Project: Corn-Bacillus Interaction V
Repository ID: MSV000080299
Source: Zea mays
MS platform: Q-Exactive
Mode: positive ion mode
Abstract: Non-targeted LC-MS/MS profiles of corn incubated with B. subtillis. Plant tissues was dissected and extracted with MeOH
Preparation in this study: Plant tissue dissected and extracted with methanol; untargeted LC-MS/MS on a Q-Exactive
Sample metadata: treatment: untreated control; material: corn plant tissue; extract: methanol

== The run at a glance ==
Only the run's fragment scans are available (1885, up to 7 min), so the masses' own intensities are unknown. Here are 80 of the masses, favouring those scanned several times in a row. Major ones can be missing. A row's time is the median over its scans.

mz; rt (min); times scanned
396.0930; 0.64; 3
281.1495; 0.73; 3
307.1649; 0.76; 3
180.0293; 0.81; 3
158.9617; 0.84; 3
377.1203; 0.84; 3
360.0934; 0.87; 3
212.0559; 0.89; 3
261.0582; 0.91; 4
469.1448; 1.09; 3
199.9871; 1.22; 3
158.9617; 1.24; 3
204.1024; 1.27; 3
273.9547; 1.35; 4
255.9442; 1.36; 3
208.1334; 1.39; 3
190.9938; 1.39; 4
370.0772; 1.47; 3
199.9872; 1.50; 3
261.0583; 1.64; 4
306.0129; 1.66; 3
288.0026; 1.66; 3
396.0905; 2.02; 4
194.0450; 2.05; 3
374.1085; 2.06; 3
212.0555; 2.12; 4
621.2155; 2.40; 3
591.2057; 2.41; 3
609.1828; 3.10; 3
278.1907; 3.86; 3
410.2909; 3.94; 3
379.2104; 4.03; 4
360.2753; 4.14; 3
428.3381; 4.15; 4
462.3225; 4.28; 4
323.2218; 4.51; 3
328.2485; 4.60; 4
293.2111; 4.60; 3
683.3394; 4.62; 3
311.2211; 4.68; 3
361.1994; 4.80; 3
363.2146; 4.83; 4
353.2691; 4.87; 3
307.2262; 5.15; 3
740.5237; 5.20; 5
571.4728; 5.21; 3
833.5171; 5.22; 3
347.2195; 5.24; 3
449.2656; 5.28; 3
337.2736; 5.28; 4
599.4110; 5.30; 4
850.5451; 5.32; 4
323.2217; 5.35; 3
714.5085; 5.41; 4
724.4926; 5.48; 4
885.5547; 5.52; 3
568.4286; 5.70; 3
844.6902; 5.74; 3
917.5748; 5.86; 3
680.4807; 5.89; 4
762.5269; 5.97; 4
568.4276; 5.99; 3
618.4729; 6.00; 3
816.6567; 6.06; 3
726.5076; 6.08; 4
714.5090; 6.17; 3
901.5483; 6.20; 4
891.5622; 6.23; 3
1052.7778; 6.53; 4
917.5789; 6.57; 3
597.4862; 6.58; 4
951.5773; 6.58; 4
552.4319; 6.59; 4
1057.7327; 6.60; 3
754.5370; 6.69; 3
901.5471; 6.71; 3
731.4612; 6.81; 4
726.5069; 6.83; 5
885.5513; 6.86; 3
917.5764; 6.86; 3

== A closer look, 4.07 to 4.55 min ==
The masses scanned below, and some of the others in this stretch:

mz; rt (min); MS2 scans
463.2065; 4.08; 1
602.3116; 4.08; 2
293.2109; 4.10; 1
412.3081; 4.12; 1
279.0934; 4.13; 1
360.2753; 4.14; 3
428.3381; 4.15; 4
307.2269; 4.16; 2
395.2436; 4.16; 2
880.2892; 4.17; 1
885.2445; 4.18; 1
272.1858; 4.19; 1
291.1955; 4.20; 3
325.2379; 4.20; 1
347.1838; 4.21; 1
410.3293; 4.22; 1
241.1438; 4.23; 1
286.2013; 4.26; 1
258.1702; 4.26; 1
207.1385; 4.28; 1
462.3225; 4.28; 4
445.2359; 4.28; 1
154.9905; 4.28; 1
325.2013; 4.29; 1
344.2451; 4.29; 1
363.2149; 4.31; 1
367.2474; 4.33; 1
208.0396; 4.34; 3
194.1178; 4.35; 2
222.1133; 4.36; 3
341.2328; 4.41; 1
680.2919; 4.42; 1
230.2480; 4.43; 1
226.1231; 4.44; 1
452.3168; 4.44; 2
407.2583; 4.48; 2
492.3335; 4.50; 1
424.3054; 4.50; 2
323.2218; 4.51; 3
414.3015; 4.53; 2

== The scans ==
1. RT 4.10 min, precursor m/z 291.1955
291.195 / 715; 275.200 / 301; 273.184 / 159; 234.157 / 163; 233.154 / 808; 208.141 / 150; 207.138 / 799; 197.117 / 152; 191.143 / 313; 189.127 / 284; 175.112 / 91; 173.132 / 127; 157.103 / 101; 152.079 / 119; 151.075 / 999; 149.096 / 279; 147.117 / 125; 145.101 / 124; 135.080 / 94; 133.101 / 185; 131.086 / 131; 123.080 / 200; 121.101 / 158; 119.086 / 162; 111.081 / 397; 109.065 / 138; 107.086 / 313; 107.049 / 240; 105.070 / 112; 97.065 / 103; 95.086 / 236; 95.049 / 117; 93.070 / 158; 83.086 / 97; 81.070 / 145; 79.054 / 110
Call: Composition C18H27O3+; not identified further. Estimated probability 0.99.
Fragment ions: 79.054 = C6H7+ | 81.070 = C6H9+ | 83.086 = C6H11+ | 93.070 = C7H9+ | 95.049 = C6H7O+ | 95.086 = C7H11+ | 97.065 = C6H9O+ | 105.070 = C8H9+ | 107.049 = C7H7O+ | 107.086 = C8H11+ | 109.065 = C7H9O+ | 111.081 = C7H11O+ | 119.086 = C9H11+ | 121.101 = C9H13+ | 123.080 = C8H11O+ | 131.086 = C10H11+ | 133.101 = C10H13+ | 135.080 = C9H11O+ | 145.101 = C11H13+ | 147.117 = C11H15+ | 149.096 = C10H13O+ | 151.075 = C9H11O2+ | 173.132 = C13H17+ | 175.112 = C12H15O+ | 189.127 = C13H17O+ | 191.143 = C13H19O+ | 197.117 = C11H17O3+ (C7H10 lost) | 207.138 = C13H19O2+ (C5H8O lost) | 233.154 = C15H21O2+ (C3H6O lost) | 273.184 = C18H25O2+ (H2O lost) | 291.195 = precursor

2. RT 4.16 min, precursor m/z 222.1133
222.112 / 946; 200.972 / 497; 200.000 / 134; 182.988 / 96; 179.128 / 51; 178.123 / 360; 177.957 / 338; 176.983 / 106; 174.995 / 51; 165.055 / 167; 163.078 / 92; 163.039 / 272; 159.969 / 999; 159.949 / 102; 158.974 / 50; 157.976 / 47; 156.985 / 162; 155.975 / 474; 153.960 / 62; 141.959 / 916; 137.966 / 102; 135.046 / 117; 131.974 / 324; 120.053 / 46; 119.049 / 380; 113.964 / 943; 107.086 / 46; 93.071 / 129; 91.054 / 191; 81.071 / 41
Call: Best ion formula, uncertain: C12H16NO3+. This scan alone may not settle the call. Much of the strong signal is not assigned to this ion.

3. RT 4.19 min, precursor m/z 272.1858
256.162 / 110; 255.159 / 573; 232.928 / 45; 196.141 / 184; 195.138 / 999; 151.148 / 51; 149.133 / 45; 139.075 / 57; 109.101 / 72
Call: Likely formula C14H22O4 ([M+NH4]+, ion C14H26NO4+). Estimated probability 0.99.
Fragment ions: 109.101 = C8H13+ | 139.075 = C8H11O2+ | 149.133 = C11H17+ | 151.148 = C11H19+ | 195.138 = C12H19O2+ (C2H7NO2 lost) | 255.159 = C14H23O4+ (NH3 lost)
Structure candidates for C14H22O4 [M+NH4]+, most likely first: CCC1(C(C)C)OC(=O)C(=C(C)OC(C)=O)C1C, p=0.17 | CC(C)(C)CC(C)(C)C1=CC(=O)OC1CC(=O)O, p=0.06 | CCC1(CC)OC(=O)C(=C(C)OC(C)=O)C1(C)C, p=0.05 | something else, p=0.72

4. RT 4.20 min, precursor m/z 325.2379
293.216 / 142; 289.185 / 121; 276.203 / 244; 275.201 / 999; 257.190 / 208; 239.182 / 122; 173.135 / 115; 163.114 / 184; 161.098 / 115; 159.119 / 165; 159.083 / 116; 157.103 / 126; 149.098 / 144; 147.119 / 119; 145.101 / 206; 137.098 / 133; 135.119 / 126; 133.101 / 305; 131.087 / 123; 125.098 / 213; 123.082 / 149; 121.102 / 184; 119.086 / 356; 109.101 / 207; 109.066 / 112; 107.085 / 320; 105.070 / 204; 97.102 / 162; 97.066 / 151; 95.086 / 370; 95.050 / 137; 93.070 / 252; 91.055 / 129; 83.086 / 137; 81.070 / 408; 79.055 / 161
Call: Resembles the [M+H-H2O]+ spectrum of FA 18:2;O3 (m/z 311.2217); the precursor differs by +CH2. That gives C19H33O4+. The link is tentative.
Fragment ions: 79.055 = C6H7+ | 81.070 = C6H9+ | 83.086 = C6H11+ | 91.055 = C7H7+ | 93.070 = C7H9+ | 95.050 = C6H7O+ | 95.086 = C7H11+ | 97.066 = C6H9O+ | 97.102 = C7H13+ | 105.070 = C8H9+ | 107.085 = C8H11+ | 109.101 = C8H13+ | 119.086 = C9H11+ | 133.101 = C10H13+ | 145.101 = C11H13+ | 257.190 = C18H25O+ | 275.201 = C18H27O2+

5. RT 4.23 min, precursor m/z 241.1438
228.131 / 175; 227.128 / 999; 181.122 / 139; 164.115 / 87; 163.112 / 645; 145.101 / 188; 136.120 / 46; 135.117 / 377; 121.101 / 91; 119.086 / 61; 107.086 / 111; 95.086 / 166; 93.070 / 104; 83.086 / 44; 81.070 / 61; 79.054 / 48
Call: Likely formula C13H20O4 ([M+H]+, ion C13H21O4+). Estimated probability 0.99.
Fragment ions: 79.054 = C6H7+ | 81.070 = C6H9+ | 83.086 = C6H11+ | 93.070 = C7H9+ | 95.086 = C7H11+ | 107.086 = C8H11+ | 119.086 = C9H11+ | 121.101 = C9H13+ | 135.117 = C10H15+ | 145.101 = C11H13+ | 163.112 = C11H15O+ (C2H6O3 lost) | 181.122 = C11H17O2+ (C2H4O2 lost) | 227.128 = C12H19O4+ (CH2 lost)

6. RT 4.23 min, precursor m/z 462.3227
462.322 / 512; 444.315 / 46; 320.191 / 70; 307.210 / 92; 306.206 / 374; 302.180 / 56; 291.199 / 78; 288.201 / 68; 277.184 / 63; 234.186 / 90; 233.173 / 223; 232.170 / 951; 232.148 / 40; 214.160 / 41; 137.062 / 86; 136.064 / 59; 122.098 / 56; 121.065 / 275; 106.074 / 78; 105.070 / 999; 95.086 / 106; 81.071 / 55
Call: Best ion formula, uncertain: C27H44NO5+. This scan alone may not settle the call. Estimated probability 0.76.
Fragment ions: 81.071 = C6H9+ | 95.086 = C7H11+ | 105.070 = C8H9+ | 121.065 = C8H9O+ | 214.160 = C15H20N+ | 232.170 = C15H22NO+ | 234.186 = C15H24NO+ | 306.206 = C18H28NO3+ | 462.322 = precursor

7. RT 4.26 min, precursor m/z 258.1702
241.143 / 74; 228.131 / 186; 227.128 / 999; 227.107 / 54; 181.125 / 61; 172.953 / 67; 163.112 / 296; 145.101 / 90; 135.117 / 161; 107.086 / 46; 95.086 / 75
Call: Elutes with scan 5, and together they fit one molecule, C13H20O4, as [M+H]+ there and [M+NH4]+ here. The ion is then C13H24NO4+.
Fragment ions: 95.086 = C7H11+ | 107.086 = C8H11+ | 135.117 = C10H15+ | 145.101 = C11H13+ | 163.112 = C11H15O+ | 227.128 = C12H19O4+ (CH5N lost) | 241.143 = C13H21O4+ (NH3 lost)

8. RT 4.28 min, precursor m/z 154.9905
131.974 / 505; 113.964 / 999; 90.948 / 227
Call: Likely inorganic or metal-containing ion. Estimated probability 0.80.

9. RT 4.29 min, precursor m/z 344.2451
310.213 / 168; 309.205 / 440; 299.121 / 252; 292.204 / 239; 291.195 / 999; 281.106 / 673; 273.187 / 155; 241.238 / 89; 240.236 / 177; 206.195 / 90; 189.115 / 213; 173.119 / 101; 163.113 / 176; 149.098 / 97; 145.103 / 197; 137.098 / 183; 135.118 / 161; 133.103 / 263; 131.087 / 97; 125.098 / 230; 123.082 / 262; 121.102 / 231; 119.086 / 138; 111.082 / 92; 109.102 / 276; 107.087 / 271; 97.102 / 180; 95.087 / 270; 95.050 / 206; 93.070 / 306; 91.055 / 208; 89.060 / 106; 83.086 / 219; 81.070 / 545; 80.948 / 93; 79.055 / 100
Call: Composition C18H34NO5+; not identified further. Estimated probability 0.93.
Fragment ions: 79.055 = C6H7+ | 81.070 = C6H9+ | 83.086 = C6H11+ | 91.055 = C7H7+ | 93.070 = C7H9+ | 95.050 = C6H7O+ | 95.087 = C7H11+ | 97.102 = C7H13+ | 107.087 = C8H11+ | 119.086 = C9H11+ | 173.119 = C12H15N+• | 189.115 = C12H15NO+• | 291.195 = C18H27O3+ (2 H2O + NH3 lost) | 292.204 = C18H28O3+• | 309.205 = C18H29O4+ (H2O + NH3 lost) | 310.213 = C18H30O4+•

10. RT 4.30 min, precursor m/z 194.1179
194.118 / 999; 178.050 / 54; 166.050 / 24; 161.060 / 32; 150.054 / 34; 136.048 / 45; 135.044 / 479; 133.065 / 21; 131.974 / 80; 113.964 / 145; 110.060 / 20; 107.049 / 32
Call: Best ion formula, uncertain: C11H16NO2+. Estimated probability 0.79.
Fragment ions: 107.049 = C7H7O+ (C4H9NO lost) | 110.060 = C6H8NO+ (C5H8O lost) | 133.065 = C9H9O+ (C2H7NO lost) | 135.044 = C8H7O2+ (C3H9N lost) | 150.054 = C8H8NO2+ (C3H8 lost) | 194.118 = precursor

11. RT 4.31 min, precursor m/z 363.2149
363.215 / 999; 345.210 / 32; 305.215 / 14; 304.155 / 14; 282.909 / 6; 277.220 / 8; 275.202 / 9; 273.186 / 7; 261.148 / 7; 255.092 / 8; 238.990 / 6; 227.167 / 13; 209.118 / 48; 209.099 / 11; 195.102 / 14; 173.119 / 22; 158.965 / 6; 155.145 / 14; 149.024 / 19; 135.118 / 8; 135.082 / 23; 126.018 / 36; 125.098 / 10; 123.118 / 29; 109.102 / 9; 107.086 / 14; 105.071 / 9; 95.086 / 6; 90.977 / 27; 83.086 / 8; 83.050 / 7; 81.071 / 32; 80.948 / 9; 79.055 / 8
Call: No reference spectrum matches. No confident formula. Small ions: 109.102 C8H13+, 107.086 C8H11+, 105.071 C8H9+, 95.086 C7H11+, 83.086 C6H11+, 83.050 C5H7O+, 81.071 C6H9+, 79.055 C6H7+.

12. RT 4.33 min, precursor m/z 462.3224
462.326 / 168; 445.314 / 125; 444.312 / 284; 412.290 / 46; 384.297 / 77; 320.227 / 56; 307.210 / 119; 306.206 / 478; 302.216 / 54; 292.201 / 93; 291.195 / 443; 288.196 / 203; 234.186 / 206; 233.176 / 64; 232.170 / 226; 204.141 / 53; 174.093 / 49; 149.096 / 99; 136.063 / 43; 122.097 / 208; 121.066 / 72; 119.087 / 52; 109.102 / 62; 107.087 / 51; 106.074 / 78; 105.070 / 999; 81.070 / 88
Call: Best ion formula, uncertain: C27H44NO5+. Estimated probability 0.78.
Fragment ions: 81.070 = C6H9+ | 105.070 = C8H9+ | 109.102 = C8H13+ | 122.097 = C8H12N+ | 149.096 = C10H13O+ | 232.170 = C15H22NO+ | 234.186 = C15H24NO+ | 288.196 = C18H26NO2+ | 291.195 = C18H27O3+ | 306.206 = C18H28NO3+ | 444.312 = C27H42NO4+ (H2O lost) | 462.326 = precursor

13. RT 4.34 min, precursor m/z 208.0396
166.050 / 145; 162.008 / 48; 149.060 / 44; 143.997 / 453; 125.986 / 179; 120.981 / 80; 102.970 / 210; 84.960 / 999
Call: Likely calcium adduct ion: CaC7H10N3O2+. Estimated probability 0.80.

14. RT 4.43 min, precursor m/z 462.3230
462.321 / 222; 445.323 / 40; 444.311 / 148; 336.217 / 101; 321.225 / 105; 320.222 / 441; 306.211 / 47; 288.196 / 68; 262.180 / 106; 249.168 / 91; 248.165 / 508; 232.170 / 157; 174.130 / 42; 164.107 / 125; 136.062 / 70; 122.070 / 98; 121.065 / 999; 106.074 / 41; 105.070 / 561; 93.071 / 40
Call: Best ion formula, uncertain: C27H44NO5+. Estimated probability 0.63.
Fragment ions: 93.071 = C7H9+ | 105.070 = C8H9+ | 121.065 = C8H9O+ | 164.107 = C10H14NO+ | 232.170 = C15H22NO+ | 248.165 = C15H22NO2+ | 262.180 = C16H24NO2+ | 288.196 = C18H26NO2+ | 320.222 = C19H30NO3+ | 336.217 = C19H30NO4+ | 444.311 = C27H42NO4+ (H2O lost) | 462.321 = precursor

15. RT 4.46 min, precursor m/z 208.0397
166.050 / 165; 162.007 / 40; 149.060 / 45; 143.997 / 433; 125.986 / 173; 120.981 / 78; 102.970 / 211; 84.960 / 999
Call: Likely calcium adduct ion: CaC7H10N3O2+. Estimated probability 0.80.

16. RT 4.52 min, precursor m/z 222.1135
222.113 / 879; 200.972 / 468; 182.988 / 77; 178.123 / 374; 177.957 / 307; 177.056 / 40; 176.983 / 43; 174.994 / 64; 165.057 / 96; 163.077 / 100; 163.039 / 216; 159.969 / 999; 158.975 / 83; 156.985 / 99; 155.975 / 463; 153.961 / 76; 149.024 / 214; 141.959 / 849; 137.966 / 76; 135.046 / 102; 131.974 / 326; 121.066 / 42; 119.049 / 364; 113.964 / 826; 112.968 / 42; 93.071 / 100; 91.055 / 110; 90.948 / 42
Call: Best ion formula, uncertain: C12H16NO3+. This scan alone may not settle the call. Much of the strong signal is not assigned to this ion.

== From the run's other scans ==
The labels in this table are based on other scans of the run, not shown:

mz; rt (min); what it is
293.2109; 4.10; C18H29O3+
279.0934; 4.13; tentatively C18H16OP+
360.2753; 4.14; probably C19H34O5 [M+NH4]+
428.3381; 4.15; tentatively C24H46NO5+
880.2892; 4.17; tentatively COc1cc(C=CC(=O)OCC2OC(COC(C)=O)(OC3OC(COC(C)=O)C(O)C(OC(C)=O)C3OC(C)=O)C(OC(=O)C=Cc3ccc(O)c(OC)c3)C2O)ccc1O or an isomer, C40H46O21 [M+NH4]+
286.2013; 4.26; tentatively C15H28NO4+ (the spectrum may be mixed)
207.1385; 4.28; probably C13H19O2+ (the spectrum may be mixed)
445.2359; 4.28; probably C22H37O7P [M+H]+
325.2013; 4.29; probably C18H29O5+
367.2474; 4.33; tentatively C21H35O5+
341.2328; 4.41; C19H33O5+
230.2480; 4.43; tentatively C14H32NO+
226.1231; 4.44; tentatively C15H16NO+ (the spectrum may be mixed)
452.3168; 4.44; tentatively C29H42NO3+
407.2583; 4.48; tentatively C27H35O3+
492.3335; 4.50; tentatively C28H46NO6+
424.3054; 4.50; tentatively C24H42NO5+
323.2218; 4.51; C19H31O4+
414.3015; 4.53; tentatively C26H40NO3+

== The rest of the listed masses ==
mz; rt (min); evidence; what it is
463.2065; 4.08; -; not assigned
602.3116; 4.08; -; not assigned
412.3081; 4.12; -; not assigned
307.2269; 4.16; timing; probably [M+H-2H2O]+ of the molecule that gives 360.2753 (C19H34O5)
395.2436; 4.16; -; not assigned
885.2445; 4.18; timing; probably [M+Na]+ of the molecule that gives 880.2892 (C40H46O21)
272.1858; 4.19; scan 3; probably C14H22O4 [M+NH4]+
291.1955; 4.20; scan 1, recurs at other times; C18H27O3+ (perhaps background, or a peak's tail)
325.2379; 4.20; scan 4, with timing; probably [M+H-H2O]+ of the molecule that gives 360.2753 (C19H34O5)
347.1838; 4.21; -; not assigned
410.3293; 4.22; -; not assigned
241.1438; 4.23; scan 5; probably C13H20O4 [M+H]+
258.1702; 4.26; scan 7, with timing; probably [M+NH4]+ of the molecule that gives 241.1438 (C13H20O4)
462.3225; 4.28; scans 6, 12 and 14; tentatively C27H44NO5+
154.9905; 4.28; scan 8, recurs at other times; probably an inorganic or metal-containing ion (perhaps background, or a peak's tail)
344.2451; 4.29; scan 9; C18H34NO5+
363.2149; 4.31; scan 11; not assigned
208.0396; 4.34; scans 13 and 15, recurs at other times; probably a calcium adduct ion (perhaps background, or a peak's tail)
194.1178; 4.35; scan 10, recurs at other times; tentatively C11H16NO2+ (perhaps background, or a peak's tail)
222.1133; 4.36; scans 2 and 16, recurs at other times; tentatively C12H16NO3+ (the spectrum may be mixed) (perhaps background, or a peak's tail)
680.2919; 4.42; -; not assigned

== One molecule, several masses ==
- At 4.14 min, 3 masses probably come from one molecule, C19H34O5: 360.2753 [M+NH4]+, 325.2379 [M+H-H2O]+ and 307.2269 [M+H-2H2O]+.
- At 4.17 min, 2 masses probably come from one molecule, tentatively COc1cc(C=CC(=O)OCC2OC(COC(C)=O)(OC3OC(COC(C)=O)C(O)C(OC(C)=O)C3OC(C)=O)C(OC(=O)C=Cc3ccc(O)c(OC)c3)C2O)ccc1O or an isomer (C40H46O21): 880.2892 [M+NH4]+ and 885.2445 [M+Na]+.
- At 4.23 min, 2 masses probably come from one molecule, C13H20O4: 241.1438 [M+H]+ and 258.1702 [M+NH4]+.